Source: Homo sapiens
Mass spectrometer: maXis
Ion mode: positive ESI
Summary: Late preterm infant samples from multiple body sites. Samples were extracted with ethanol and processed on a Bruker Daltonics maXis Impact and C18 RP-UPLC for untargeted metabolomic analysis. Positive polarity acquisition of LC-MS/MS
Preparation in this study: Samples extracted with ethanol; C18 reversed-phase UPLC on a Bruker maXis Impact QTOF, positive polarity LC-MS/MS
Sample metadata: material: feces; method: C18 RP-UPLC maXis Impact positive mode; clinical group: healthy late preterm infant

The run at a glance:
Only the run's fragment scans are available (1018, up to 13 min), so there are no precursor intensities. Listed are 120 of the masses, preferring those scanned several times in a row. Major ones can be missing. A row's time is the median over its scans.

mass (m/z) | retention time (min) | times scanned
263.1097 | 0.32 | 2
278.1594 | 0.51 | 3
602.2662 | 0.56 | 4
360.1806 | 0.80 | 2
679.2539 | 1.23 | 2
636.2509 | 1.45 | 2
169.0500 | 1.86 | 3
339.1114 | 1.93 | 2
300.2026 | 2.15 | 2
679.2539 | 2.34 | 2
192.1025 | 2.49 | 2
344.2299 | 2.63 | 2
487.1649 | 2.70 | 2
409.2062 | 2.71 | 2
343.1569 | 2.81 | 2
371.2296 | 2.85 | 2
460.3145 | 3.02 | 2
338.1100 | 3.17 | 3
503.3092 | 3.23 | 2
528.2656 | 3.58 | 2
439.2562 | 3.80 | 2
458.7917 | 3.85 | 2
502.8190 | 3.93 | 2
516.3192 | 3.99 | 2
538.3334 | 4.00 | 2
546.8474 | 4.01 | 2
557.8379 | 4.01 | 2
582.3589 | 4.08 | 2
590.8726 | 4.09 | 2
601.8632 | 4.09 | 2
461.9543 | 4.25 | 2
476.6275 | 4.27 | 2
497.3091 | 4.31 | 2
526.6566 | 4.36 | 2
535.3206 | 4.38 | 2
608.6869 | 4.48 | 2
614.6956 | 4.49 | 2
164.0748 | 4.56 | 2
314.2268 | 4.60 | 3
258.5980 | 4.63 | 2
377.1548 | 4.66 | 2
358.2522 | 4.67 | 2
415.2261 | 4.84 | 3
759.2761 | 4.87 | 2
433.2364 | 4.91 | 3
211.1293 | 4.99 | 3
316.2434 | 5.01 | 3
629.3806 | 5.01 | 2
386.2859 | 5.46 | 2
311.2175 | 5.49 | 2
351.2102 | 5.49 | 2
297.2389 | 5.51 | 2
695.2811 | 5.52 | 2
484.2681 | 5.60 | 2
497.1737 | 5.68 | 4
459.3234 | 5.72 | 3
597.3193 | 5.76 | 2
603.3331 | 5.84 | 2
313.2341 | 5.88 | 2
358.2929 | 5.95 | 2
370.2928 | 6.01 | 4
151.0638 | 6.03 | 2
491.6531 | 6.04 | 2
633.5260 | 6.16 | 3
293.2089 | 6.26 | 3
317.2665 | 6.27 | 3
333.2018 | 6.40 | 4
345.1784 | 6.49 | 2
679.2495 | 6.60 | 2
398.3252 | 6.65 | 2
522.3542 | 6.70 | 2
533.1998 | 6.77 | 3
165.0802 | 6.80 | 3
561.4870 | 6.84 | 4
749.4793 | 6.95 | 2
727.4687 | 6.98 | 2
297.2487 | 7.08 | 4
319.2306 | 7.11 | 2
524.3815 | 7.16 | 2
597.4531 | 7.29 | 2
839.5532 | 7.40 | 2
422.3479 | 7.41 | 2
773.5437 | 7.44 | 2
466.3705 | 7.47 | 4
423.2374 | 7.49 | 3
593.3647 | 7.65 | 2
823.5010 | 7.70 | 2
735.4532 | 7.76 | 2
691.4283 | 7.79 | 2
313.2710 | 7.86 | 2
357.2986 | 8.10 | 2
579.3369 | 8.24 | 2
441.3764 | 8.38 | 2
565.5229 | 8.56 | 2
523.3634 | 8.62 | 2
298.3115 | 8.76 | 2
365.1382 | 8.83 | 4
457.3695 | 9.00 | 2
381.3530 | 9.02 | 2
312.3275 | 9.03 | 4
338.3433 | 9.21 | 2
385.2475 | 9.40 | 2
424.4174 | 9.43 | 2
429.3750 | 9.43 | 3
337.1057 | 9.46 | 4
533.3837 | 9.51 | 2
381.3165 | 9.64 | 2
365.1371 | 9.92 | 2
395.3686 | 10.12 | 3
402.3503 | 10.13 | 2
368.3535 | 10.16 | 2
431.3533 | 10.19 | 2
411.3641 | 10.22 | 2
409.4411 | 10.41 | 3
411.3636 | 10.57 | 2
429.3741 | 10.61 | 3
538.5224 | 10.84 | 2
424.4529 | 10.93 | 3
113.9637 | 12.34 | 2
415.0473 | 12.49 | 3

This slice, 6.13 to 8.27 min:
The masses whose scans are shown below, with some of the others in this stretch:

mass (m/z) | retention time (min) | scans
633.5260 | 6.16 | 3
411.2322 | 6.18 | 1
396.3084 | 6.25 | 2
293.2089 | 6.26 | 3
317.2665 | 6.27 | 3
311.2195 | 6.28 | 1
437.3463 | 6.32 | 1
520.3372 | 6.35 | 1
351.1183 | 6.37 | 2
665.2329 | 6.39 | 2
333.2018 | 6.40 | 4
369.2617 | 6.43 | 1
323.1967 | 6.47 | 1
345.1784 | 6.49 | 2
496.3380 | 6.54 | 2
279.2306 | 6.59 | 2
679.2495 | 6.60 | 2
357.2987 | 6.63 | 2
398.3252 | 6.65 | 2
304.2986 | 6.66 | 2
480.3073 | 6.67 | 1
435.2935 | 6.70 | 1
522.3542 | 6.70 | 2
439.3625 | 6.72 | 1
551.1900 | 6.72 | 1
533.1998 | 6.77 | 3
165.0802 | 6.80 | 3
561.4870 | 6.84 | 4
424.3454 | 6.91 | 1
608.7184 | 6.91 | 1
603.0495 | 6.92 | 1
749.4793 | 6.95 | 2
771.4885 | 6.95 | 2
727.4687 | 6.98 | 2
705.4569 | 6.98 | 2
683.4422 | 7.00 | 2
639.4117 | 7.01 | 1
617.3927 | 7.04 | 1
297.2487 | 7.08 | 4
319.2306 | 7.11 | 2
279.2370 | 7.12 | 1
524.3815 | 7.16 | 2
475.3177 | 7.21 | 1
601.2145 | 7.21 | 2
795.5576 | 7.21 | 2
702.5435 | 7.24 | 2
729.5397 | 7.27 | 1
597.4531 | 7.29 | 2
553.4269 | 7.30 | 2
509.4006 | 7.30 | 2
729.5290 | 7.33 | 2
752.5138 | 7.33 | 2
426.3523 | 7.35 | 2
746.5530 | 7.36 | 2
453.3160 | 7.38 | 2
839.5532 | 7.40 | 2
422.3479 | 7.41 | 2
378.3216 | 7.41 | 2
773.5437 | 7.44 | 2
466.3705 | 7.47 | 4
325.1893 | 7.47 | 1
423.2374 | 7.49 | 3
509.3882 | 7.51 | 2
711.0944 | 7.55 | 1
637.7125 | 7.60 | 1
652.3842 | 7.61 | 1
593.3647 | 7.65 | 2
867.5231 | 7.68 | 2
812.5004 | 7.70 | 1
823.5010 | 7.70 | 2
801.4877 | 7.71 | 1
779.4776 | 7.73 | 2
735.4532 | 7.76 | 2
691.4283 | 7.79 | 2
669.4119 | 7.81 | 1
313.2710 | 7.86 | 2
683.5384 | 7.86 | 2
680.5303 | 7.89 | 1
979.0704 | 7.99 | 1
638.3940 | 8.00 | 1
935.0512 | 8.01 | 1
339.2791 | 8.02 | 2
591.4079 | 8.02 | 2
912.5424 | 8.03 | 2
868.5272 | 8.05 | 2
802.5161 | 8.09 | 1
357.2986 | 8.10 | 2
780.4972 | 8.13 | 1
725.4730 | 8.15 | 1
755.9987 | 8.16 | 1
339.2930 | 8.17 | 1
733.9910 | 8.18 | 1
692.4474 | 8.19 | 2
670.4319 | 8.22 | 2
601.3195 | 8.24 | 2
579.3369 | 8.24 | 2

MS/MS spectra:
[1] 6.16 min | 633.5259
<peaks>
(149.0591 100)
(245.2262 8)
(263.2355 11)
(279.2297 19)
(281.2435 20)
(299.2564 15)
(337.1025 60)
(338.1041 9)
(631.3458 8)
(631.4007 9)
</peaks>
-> Ion formula probably C36H73O8+. (p = 0.89).
Peak formulas, by exact mass:
  149.0591 C9H9O2+
  245.2262 C18H29+
  263.2355 C18H31O+
  279.2297 C18H31O2+
  299.2564 C18H35O3+

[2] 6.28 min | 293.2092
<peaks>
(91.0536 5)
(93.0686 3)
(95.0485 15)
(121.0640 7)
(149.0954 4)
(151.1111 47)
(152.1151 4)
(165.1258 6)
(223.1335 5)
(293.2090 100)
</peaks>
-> Ion formula probably C18H29O3+. This scan alone may not settle the call. (p = 0.77).
Peak formulas, by exact mass:
  91.0536 C7H7+
  93.0686 C7H9+
  95.0485 C6H7O+
  121.0640 C8H9O+
  149.0954 C10H13O+
  151.1111 C10H15O+
  223.1335 C13H19O3+
  293.2090 C18H29O3+ (precursor)

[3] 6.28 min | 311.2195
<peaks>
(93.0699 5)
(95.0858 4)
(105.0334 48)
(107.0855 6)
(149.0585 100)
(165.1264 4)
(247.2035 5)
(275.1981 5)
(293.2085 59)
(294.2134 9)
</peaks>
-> Ion formula probably C18H31O4+. This scan alone may not settle the call. (p = 0.79).
Peak formulas, by exact mass:
  93.0699 C7H9+
  95.0858 C7H11+
  105.0334 C7H5O+
  107.0855 C8H11+
  149.0585 C9H9O2+
  165.1264 C11H17O+
  247.2035 C17H27O+
  275.1981 C18H27O2+
  293.2085 C18H29O3+

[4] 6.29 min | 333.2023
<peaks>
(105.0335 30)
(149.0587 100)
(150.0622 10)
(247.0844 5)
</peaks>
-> Ion formula probably C18H30NaO4+. Another ion of the same compound would help confirm this. (p = 0.89).
Peak formulas, by exact mass:
  105.0335 C7H5O+

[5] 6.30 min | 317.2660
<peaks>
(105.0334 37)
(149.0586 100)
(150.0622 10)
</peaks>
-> C18H37O4+; most likely C18H36O4 as [M+H]+. No structure assigned.

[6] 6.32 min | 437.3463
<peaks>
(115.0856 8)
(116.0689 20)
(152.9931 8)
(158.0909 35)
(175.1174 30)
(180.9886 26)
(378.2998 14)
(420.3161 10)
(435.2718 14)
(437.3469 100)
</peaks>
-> C24H45N4O3+; most likely C24H44N4O3 as [M+H]+. No structure assigned. (p = 0.93). Likely class: Carboxylic acids and derivatives.
Peak formulas, by exact mass:
  115.0856 C5H11N2O+
  175.1174 C6H15N4O2+
  378.2998 C23H40NO3+
  437.3469 C24H45N4O3+ (precursor)

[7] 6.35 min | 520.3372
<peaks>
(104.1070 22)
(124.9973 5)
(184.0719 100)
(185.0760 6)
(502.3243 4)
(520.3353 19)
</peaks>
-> Tentatively the lipid LPC 18:2 (C26H50NO7P, [M+H]+). (p = 0.67).
Peak formulas, by exact mass:
  104.1070 C5H14NO+
  184.0719 C5H15NO4P+
  520.3353 C26H51NO7P+ (precursor)

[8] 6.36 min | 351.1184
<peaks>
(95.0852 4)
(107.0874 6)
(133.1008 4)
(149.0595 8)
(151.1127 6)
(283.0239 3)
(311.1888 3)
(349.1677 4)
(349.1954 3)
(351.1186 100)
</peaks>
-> Tentatively 2-(2-benzoyloxyethoxy)ethyl 4-methylbenzoate, Cc1ccc(C(=O)OCCOCCOC(=O)c2ccccc2)cc1 (C19H20O5, [M+Na]+). (p = 0.54). Likely class: Benzene and substituted derivatives. Another ion of the same compound would help confirm this.
Peak formulas, by exact mass:
  107.0874 C8H11+
  151.1127 C10H15O+
  351.1186 C19H20NaO5+ (precursor)

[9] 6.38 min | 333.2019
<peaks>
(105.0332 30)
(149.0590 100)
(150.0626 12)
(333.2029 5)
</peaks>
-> Ion formula probably C18H30NaO4+. Another ion of the same compound would help confirm this. (p = 0.57)

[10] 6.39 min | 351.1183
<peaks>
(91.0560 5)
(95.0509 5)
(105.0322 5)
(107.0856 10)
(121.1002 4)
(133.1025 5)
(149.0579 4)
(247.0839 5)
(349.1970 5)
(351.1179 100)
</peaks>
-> Tentatively 2-(2-benzoyloxyethoxy)ethyl 4-methylbenzoate, Cc1ccc(C(=O)OCCOCCOC(=O)c2ccccc2)cc1 (C19H20O5, [M+Na]+). (p = 0.51). Likely class: Benzene and substituted derivatives. Another ion of the same compound would help confirm this.
Peak formulas, by exact mass:
  91.0560 C7H7+
  95.0509 C6H7O+
  107.0856 C8H11+
  133.1025 C10H13+
  149.0579 C7H10NaO2+
  351.1179 C19H20NaO5+ (precursor)

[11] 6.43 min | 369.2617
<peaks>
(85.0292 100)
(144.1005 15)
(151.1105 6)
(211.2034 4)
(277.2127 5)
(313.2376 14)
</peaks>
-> Ion formula probably C21H37O5+. This scan alone may not settle the call. (p = 0.71).
Peak formulas, by exact mass:
  85.0292 C4H5O2+
  151.1105 C10H15O+
  313.2376 C18H33O4+

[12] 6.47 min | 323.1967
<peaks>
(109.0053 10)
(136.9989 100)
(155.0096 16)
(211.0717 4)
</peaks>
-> C15H32O5P+; most likely C15H31O5P as [M+H]+. No structure assigned. (p = 0.79).
Peak formulas, by exact mass:
  109.0053 C2H6O3P+
  136.9989 C3H6O4P+
  155.0096 C3H8O5P+
  211.0717 C7H16O5P+
Candidates for C15H31O5P [M+H]+, with the chance of each:
  butyl 3-dibutoxyphosphorylpropanoate, CCCCOC(=O)CCP(=O)(OCCCC)OCCCC, p=0.49
  not listed, p=0.51

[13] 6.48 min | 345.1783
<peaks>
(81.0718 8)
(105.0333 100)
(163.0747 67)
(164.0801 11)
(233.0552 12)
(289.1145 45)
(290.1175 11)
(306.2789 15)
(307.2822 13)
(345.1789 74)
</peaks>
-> Comes out with scan 12, and the two masses fit one molecule, C15H31O5P, as [M+H]+ there and [M+Na]+ here. The ion is then C15H31NaO5P+.
Peak formulas, by exact mass:
  81.0718 C6H9+
  233.0552 C7H15NaO5P+
  345.1789 C15H31NaO5P+ (precursor)
Candidates for C15H31O5P [M+Na]+, with the chance of each:
  butyl 3-dibutoxyphosphorylpropanoate, CCCCOC(=O)CCP(=O)(OCCCC)OCCCC, p=0.29
  butyl 2-dibutoxyphosphorylpropanoate, CCCCOC(=O)C(C)P(=O)(OCCCC)OCCCC, p=0.04
  not listed, p=0.67

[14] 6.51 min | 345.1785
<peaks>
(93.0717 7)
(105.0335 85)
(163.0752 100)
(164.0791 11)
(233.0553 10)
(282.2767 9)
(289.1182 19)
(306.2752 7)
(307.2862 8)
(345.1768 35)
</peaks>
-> Elutes with scan 12, and the two masses fit one molecule, C15H31O5P, as [M+H]+ there and [M+Na]+ here. That would make the ion C15H31NaO5P+.
Peak formulas, by exact mass:
  93.0717 C7H9+
  105.0335 C7H5O+
  233.0553 C7H15NaO5P+
  289.1182 C11H23NaO5P+
Candidates for C15H31O5P [M+Na]+, with the chance of each:
  butyl 3-dibutoxyphosphorylpropanoate, CCCCOC(=O)CCP(=O)(OCCCC)OCCCC, p=0.29
  butyl 2-dibutoxyphosphorylpropanoate, CCCCOC(=O)C(C)P(=O)(OCCCC)OCCCC, p=0.04
  not listed, p=0.67

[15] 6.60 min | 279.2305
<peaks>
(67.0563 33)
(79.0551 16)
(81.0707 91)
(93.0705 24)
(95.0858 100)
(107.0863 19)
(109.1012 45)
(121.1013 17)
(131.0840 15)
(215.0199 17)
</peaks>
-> Likely the lipid FA 18:3 (C18H30O2, [M+H]+). (p = 0.81).
Peak formulas, by exact mass:
  79.0551 C6H7+
  81.0707 C6H9+
  93.0705 C7H9+
  95.0858 C7H11+
  107.0863 C8H11+
  109.1012 C8H13+
  121.1013 C9H13+
  131.0840 C10H11+

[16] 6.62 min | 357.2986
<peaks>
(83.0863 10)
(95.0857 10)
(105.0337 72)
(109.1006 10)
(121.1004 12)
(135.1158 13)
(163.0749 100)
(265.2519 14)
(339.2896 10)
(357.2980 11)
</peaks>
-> Composition C21H41O4+; not identified further. (p = 1.00). Likely class: Glycerolipids.
Peak formulas, by exact mass:
  83.0863 C6H11+
  95.0857 C7H11+
  105.0337 C7H5O+
  109.1006 C8H13+
  121.1004 C9H13+
  135.1158 C10H15+
  265.2519 C18H33O+
  339.2896 C21H39O3+
  357.2980 C21H41O4+ (precursor)

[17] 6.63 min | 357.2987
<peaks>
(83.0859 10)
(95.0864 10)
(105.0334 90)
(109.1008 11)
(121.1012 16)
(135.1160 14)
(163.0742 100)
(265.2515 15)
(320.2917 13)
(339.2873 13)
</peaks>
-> Composition C21H41O4+; not identified further. (p = 1.00). Likely class: Glycerolipids.
Peak formulas, by exact mass:
  83.0859 C6H11+
  95.0864 C7H11+
  105.0334 C7H5O+
  109.1008 C8H13+
  121.1012 C9H13+
  135.1160 C10H15+
  265.2515 C18H33O+
  339.2873 C21H39O3+

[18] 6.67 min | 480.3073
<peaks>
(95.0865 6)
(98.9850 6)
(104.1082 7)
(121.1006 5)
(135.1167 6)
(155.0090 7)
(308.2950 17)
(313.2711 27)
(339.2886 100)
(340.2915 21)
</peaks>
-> C23H47NO7P+; most likely C23H46NO7P as [M+H]+. No structure assigned. (p = 0.86). Likely class: Glycerophospholipids. This scan alone may not settle the call.
Peak formulas, by exact mass:
  95.0865 C7H11+
  98.9850 H4O4P+
  104.1082 C5H14NO+
  121.1006 C9H13+
  135.1167 C10H15+
  155.0090 C3H8O5P+
  308.2950 C20H38NO+
  313.2711 C19H37O3+
  339.2886 C21H39O3+

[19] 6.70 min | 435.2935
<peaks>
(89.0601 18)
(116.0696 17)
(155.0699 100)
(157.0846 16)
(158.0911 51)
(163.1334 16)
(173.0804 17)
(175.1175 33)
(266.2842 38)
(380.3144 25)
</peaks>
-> [M+H]+ of C22H42O8; a weak lead is Bis[2-(2-butoxyethoxy)ethyl] hexandioate, CCCCOCCOCCOC(=O)CCCCC(=O)OCCOCCOCCCC or something close to it. Some main peaks are unassigned, so the spectrum may be mixed.

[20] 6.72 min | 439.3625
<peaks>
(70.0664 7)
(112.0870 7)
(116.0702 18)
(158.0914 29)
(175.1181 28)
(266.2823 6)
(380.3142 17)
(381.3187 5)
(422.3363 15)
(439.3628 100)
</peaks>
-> Tentatively the lipid FA 18:1 amide of arginine (C24H46N4O3, [M+H]+). (p = 0.51).
Peak formulas, by exact mass:
  70.0664 C4H8N+
  112.0870 C5H10N3+
  116.0702 C5H10NO2+
  158.0914 C6H12N3O2+
  175.1181 C6H15N4O2+
  266.2823 C18H36N+
  380.3142 C23H42NO3+
  422.3363 C24H44N3O3+
  439.3628 C24H47N4O3+ (precursor)

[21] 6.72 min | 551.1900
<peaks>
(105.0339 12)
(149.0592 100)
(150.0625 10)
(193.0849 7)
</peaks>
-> Ion formula probably C30H31O10+. This scan alone may not settle the call. (p = 0.79).
Peak formulas, by exact mass:
  105.0339 C7H5O+
  149.0592 C9H9O2+
  193.0849 C11H13O3+

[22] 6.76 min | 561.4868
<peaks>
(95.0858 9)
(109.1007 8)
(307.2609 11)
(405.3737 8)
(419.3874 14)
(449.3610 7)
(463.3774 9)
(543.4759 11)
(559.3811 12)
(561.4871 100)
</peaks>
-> Ion formula probably C36H65O4+. This scan alone may not settle the call. (p = 0.71).
Peak formulas, by exact mass:
  95.0858 C7H11+
  109.1007 C8H13+
  307.2609 C20H35O2+
  405.3737 C27H49O2+
  419.3874 C28H51O2+
  449.3610 C28H49O4+
  463.3774 C29H51O4+
  543.4759 C36H63O3+
  561.4871 C36H65O4+ (precursor)

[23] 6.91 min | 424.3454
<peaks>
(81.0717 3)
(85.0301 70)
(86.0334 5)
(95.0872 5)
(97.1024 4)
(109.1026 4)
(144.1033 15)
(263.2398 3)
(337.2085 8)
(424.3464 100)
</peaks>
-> Ion formula probably C25H46NO4+. (p = 0.88). Likely class: Fatty Acyls. This scan alone may not settle the call.
Peak formulas, by exact mass:
  81.0717 C6H9+
  85.0301 C4H5O2+
  95.0872 C7H11+
  97.1024 C7H13+
  109.1026 C8H13+
  144.1033 C7H14NO2+
  263.2398 C18H31O+
  424.3464 C25H46NO4+ (precursor)

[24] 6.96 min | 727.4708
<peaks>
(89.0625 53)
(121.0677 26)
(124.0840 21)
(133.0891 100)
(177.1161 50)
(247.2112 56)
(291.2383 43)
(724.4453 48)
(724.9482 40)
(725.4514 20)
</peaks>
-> Ion formula probably C37H68NaO12+. Another ion of the same compound would help confirm this.

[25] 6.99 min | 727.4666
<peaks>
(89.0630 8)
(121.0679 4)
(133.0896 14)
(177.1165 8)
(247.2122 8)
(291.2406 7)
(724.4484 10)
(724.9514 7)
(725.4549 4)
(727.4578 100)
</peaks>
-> Ion formula probably C37H68NaO12+. Another ion of the same compound would help confirm this.

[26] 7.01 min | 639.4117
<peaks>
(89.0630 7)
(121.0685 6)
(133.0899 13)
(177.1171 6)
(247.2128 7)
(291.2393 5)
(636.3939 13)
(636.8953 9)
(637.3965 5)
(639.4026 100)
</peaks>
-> Ion formula probably C33H60NaO10+. This scan alone may not settle the call.

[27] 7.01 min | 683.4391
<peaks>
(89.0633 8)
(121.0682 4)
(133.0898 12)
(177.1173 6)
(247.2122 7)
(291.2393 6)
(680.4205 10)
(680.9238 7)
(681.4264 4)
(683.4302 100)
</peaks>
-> Ion formula probably C35H64NaO11+. This scan alone may not settle the call.

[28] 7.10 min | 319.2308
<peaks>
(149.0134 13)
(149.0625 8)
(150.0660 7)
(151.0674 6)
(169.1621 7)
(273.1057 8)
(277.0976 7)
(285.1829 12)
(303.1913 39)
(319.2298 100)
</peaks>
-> Ion formula probably C20H31O3+. This scan alone may not settle the call.

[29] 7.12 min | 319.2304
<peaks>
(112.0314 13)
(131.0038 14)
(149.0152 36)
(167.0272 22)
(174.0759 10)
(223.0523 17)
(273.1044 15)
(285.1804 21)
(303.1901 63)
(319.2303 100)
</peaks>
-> Ion formula probably C20H31O3+. This scan alone may not settle the call. Some main peaks are unassigned, so the spectrum may be mixed.

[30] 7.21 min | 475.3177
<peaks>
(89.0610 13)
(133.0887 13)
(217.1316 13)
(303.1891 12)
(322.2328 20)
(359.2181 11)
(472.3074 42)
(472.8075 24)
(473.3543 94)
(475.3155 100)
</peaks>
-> Ion formula probably C27H43N2O5+. This spectrum alone may not be enough to confirm it.

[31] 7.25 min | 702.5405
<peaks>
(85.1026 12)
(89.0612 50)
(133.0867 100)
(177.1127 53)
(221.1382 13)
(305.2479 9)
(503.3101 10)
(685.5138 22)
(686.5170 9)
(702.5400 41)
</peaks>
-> [M+NH4]+ of C35H72O12; a weak lead is CCCCCCCCCCCCCOCCOCCOCCOCCOCCOCCOCCOCCOCCOCCOCCO or something close to it. (p = 0.51). Likely class: Organooxygen compounds.
Peak formulas, by exact mass:
  85.1026 C6H13+
  89.0612 C4H9O2+
  133.0867 C6H13O3+
  177.1127 C8H17O4+
  221.1382 C10H21O5+
  305.2479 C20H33O2+
  503.3101 C22H47O12+
  685.5138 C35H73O12+
  702.5400 C35H76NO12+ (precursor)
Candidates for C35H72O12 [M+NH4]+, with the chance of each:
  CCCCCCCCCCCCCOCCOCCOCCOCCOCCOCCOCCOCCOCCOCCOCCO, p=0.41
  CC(C)CCCCCCCCCCOCCOCCOCCOCCOCCOCCOCCOCCOCCOCCOCCO, p=0.07
  not listed, p=0.52

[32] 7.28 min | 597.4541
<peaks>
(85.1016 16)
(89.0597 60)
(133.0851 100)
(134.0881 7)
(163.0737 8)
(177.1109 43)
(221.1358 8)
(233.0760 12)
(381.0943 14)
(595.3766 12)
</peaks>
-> C31H65O10+; most likely C31H64O10 as [M+H]+. No structure assigned. (p = 0.78). Likely class: Organooxygen compounds.
Peak formulas, by exact mass:
  85.1016 C6H13+
  89.0597 C4H9O2+
  133.0851 C6H13O3+
  177.1109 C8H17O4+
Candidates for C31H64O10 [M+H]+, with the chance of each:
  CCCCCCCCCCCCCOCCOCCOCCOCCOCCOCCOCCOCCOCCO, p=0.34
  CCCCCCCCCCC(C)COCCOCCOCCOCCOCCOCCOCCOCCOCCO, p=0.04
  CC(C)CCCCCCCCCCOCCOCCOCCOCCOCCOCCOCCOCCOCCO, p=0.04
  CCCCCCCC(CCCCC)OCCOCCOCCOCCOCCOCCOCCOCCOCCO, p=0.03
  not listed, p=0.55

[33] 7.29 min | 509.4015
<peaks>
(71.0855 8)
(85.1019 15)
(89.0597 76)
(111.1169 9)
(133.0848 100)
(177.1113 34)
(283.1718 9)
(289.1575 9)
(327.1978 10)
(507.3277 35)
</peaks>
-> Ion formula probably C27H57O8+. (p = 0.52).
Peak formulas, by exact mass:
  71.0855 C5H11+
  85.1019 C6H13+
  111.1169 C8H15+
Candidates for C27H56O8 [M+H]+, with the chance of each:
  CCCCCCCCCCCCCOCCOCCOCCOCCOCCOCCOCCO, p=0.21
  CC(C)CCCCCCCCCCOCCOCCOCCOCCOCCOCCOCCO, p=0.04
  not listed, p=0.75

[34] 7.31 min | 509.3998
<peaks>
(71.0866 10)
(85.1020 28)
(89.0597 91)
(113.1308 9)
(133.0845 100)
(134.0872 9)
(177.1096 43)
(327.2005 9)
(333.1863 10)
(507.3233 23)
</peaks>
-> Ion formula probably C27H57O8+. (p = 0.52).
Peak formulas, by exact mass:
  71.0866 C5H11+
  85.1020 C6H13+
  327.2005 C14H31O8+
Candidates for C27H56O8 [M+H]+, with the chance of each:
  CCCCCCCCCCCCCOCCOCCOCCOCCOCCOCCOCCO, p=0.21
  CC(C)CCCCCCCCCCOCCOCCOCCOCCOCCOCCOCCO, p=0.04
  not listed, p=0.75

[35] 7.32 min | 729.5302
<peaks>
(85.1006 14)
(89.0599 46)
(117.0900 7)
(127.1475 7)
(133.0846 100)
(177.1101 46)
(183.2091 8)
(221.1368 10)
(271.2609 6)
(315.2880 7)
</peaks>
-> [M+H]+ of C37H76O13; a weak lead is CCCCCCCCCCCCCOCCOCCOCCOCCOCCOCCOCCOCCOCCOCCOCCOCCO or something close to it. (p = 0.51). Likely class: Organooxygen compounds.
Peak formulas, by exact mass:
  85.1006 C6H13+
  89.0599 C4H9O2+
  117.0900 C6H13O2+
  127.1475 C9H19+
  133.0846 C6H13O3+
  183.2091 C13H27+
  221.1368 C10H21O5+
  271.2609 C17H35O2+
  315.2880 C19H39O3+
Candidates for C37H76O13 [M+H]+, with the chance of each:
  CCCCCCCCCCCCCOCCOCCOCCOCCOCCOCCOCCOCCOCCOCCOCCOCCO, p=0.36
  CC(C)CCCCCCCCCCOCCOCCOCCOCCOCCOCCOCCOCCOCCOCCOCCOCCO, p=0.06
  CCCCCCC(CCCCC)COCCOCCOCCOCCOCCOCCOCCOCCOCCOCCOCCOCCO, p=0.05
  CCCCCCCC(CCCCC)OCCOCCOCCOCCOCCOCCOCCOCCOCCOCCOCCOCCO, p=0.04
  not listed, p=0.49

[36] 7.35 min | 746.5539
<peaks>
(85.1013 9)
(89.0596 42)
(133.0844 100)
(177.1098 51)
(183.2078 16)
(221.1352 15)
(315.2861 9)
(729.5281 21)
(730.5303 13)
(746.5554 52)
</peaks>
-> Appears at about the same time as scan 35, and together they fit one molecule, C37H76O13, as [M+H]+ there and [M+NH4]+ here. That would make the ion C37H80NO13+.
Peak formulas, by exact mass:
  85.1013 C6H13+
  89.0596 C4H9O2+
  133.0844 C6H13O3+
  221.1352 C17H17+
  730.5303 C36H76NO13+
Candidates for C37H76O13 [M+NH4]+, with the chance of each:
  CCCCCCCCCCCCCOCCOCCOCCOCCOCCOCCOCCOCCOCCOCCOCCOCCO, p=0.28
  CC(C)CCCCCCCCCCOCCOCCOCCOCCOCCOCCOCCOCCOCCOCCOCCOCCO, p=0.04
  CCCCCCC(CCCCC)COCCOCCOCCOCCOCCOCCOCCOCCOCCOCCOCCOCCO, p=0.03
  not listed, p=0.65

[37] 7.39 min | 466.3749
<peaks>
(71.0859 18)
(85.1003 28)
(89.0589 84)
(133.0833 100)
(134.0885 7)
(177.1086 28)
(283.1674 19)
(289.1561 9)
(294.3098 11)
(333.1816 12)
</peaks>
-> Composition C24H52NO7+; not identified further. This scan alone may not settle the call. Some main peaks are unassigned, so the spectrum may be mixed.

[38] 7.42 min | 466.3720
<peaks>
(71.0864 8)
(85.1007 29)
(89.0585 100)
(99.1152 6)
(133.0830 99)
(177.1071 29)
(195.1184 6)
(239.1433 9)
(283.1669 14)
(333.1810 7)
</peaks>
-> C24H52NO7+; most likely C24H48O7 as [M+NH4]+. No structure assigned. Some main peaks are unassigned, so the spectrum may be mixed.

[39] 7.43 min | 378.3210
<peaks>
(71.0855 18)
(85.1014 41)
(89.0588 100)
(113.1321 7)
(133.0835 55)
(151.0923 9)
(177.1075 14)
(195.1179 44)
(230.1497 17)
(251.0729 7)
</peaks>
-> Composition C20H44NO5+; not identified further. This scan alone may not settle the call. (p = 0.96).
Peak formulas, by exact mass:
  71.0855 C5H11+
  85.1014 C6H13+
  113.1321 C8H17+

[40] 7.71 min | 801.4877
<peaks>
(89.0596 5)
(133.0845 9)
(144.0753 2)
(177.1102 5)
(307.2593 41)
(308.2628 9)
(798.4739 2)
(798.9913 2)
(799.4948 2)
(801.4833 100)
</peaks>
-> Ion formula probably C40H74NaO12S+. Another ion of the same compound would help confirm this. (p = 0.77).
Peak formulas, by exact mass:
  89.0596 C4H9O2+
  133.0845 C6H13O3+
  307.2593 C18H36NaO2+
  801.4833 C40H74NaO12S+ (precursor)

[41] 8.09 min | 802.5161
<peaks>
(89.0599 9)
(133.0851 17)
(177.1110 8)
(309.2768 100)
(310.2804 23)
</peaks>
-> Likely the lipid SHexCer 34:1;O2 (C40H77NO11S, [M+Na]+). Another ion of the same compound would help confirm this. (p = 0.82)

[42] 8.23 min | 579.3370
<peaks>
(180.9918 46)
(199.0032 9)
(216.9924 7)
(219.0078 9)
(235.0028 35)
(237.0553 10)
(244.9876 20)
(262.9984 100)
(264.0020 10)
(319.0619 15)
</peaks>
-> Ion formula probably C28H52O10P+. This scan alone may not settle the call.

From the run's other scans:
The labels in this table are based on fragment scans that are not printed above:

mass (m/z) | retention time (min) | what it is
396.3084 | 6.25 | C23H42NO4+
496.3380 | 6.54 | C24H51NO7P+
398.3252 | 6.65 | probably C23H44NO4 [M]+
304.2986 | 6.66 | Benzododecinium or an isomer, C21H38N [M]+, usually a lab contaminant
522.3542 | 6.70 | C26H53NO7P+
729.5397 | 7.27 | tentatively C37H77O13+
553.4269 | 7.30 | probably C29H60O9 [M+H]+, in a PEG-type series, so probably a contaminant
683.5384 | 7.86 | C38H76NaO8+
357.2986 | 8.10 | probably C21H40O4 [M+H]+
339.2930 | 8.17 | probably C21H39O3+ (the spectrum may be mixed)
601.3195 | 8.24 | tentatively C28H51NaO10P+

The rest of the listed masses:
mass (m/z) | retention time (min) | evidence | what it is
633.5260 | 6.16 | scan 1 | tentatively C36H73O8+
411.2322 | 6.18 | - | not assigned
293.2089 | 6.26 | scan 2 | tentatively C18H29O3+
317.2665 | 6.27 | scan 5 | probably C18H36O4 [M+H]+
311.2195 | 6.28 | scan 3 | tentatively C18H31O4+
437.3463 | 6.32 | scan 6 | probably C24H44N4O3 [M+H]+
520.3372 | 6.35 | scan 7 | tentatively LPC 18:2, C26H50NO7P [M+H]+
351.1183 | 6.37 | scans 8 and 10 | tentatively 2-(2-benzoyloxyethoxy)ethyl 4-methylbenzoate, C19H20O5 [M+Na]+, usually a lab contaminant
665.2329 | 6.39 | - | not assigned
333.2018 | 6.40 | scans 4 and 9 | tentatively C18H30NaO4+
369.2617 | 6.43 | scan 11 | tentatively C21H37O5+
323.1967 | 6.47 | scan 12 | probably C15H31O5P [M+H]+
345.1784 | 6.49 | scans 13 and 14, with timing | probably [M+Na]+ of the molecule that gives 323.1967 (C15H31O5P)
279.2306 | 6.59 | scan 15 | likely FA 18:3, C18H30O2 [M+H]+
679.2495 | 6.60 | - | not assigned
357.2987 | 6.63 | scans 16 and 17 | C21H41O4+
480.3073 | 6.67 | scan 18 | probably C23H46NO7P [M+H]+
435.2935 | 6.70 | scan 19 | tentatively Bis[2-(2-butoxyethoxy)ethyl] hexandioate or an isomer, C22H42O8 [M+H]+ (the spectrum may be mixed), usually a lab contaminant
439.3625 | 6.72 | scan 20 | tentatively FA 18:1 amide of arginine, C24H46N4O3 [M+H]+
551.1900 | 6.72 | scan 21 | tentatively C30H31O10+
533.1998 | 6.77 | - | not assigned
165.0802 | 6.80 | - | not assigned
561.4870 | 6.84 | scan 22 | tentatively C36H65O4+
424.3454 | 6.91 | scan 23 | tentatively C25H46NO4+
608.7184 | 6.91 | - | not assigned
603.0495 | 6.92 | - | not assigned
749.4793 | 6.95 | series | likely an ethoxylated polymer, in a series 44.026 Da apart in neutral mass
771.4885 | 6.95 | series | likely an ethoxylated polymer, in a series 44.026 Da apart in neutral mass
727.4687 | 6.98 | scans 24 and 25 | tentatively C37H68NaO12+, in a PEG-type series, so probably a contaminant
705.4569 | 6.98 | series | likely an ethoxylated polymer, in a series 44.026 Da apart in neutral mass
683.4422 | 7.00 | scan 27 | tentatively C35H64NaO11+, in a PEG-type series, so probably a contaminant
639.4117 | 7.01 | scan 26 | tentatively C33H60NaO10+
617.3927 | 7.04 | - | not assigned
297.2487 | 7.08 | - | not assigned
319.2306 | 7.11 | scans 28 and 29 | tentatively C20H31O3+
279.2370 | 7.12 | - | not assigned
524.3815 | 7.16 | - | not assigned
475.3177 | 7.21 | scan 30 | tentatively C27H43N2O5+
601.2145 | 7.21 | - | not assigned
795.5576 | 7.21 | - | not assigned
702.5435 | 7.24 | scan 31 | tentatively CCCCCCCCCCCCCOCCOCCOCCOCCOCCOCCOCCOCCOCCOCCOCCO or an isomer, C35H72O12 [M+NH4]+, usually a lab contaminant
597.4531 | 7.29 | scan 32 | probably C31H64O10 [M+H]+, in a PEG-type series, so probably a contaminant
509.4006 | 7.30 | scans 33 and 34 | tentatively C27H57O8+, in a PEG-type series, so probably a contaminant
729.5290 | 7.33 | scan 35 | tentatively CCCCCCCCCCCCCOCCOCCOCCOCCOCCOCCOCCOCCOCCOCCOCCOCCO or an isomer, C37H76O13 [M+H]+, usually a lab contaminant
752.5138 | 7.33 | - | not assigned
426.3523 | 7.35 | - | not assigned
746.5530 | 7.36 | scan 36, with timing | probably [M+NH4]+ of the molecule that gives 729.5290 (C37H76O13), usually a lab contaminant
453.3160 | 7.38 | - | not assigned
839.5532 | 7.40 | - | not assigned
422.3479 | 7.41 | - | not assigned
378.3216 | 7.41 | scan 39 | probably C20H44NO5+
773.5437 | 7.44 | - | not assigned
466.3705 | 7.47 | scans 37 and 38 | probably C24H48O7 [M+NH4]+ (the spectrum may be mixed)
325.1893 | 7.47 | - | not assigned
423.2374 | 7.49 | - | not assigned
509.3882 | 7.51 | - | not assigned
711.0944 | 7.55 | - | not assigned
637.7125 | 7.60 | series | likely an ethoxylated polymer, in a series 44.026 Da apart in neutral mass
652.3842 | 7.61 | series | likely an ethoxylated polymer, in a series 44.026 Da apart in neutral mass
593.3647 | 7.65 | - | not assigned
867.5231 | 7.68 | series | likely an ethoxylated polymer, in a series 44.026 Da apart in neutral mass
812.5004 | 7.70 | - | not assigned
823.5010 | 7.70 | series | likely an ethoxylated polymer, in a series 44.026 Da apart in neutral mass
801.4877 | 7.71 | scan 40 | tentatively C40H74NaO12S+, in a PEG-type series, so probably a contaminant
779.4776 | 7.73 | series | likely an ethoxylated polymer, in a series 44.026 Da apart in neutral mass
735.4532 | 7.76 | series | likely an ethoxylated polymer, in a series 44.026 Da apart in neutral mass
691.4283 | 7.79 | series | likely an ethoxylated polymer, in a series 44.026 Da apart in neutral mass
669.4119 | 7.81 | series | likely an ethoxylated polymer, in a series 44.026 Da apart in neutral mass
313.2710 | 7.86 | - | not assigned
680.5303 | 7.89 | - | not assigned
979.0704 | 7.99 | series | likely an ethoxylated polymer, in a series 44.026 Da apart in neutral mass
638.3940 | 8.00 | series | likely an ethoxylated polymer, in a series 44.026 Da apart in neutral mass
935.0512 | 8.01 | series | likely an ethoxylated polymer, in a series 44.026 Da apart in neutral mass
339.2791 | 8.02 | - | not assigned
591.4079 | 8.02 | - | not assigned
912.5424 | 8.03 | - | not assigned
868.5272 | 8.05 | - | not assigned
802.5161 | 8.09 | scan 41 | likely SHexCer 34:1;O2, C40H77NO11S [M+Na]+
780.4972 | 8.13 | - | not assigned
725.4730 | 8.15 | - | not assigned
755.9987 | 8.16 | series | likely an ethoxylated polymer, in a series 44.026 Da apart in neutral mass
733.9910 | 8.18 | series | likely an ethoxylated polymer, in a series 44.026 Da apart in neutral mass
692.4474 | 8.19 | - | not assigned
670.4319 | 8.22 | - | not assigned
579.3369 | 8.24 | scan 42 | tentatively C28H52O10P+

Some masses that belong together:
- At 6.47 min, 2 masses probably come from one molecule, C15H31O5P: 323.1967 [M+H]+ and 345.1784 [M+Na]+.
- At 7.33 min, 2 masses probably come from one molecule, tentatively CCCCCCCCCCCCCOCCOCCOCCOCCOCCOCCOCCOCCOCCOCCOCCOCCO or an isomer (C37H76O13), usually a lab contaminant: 729.5290 [M+H]+ and 746.5530 [M+NH4]+.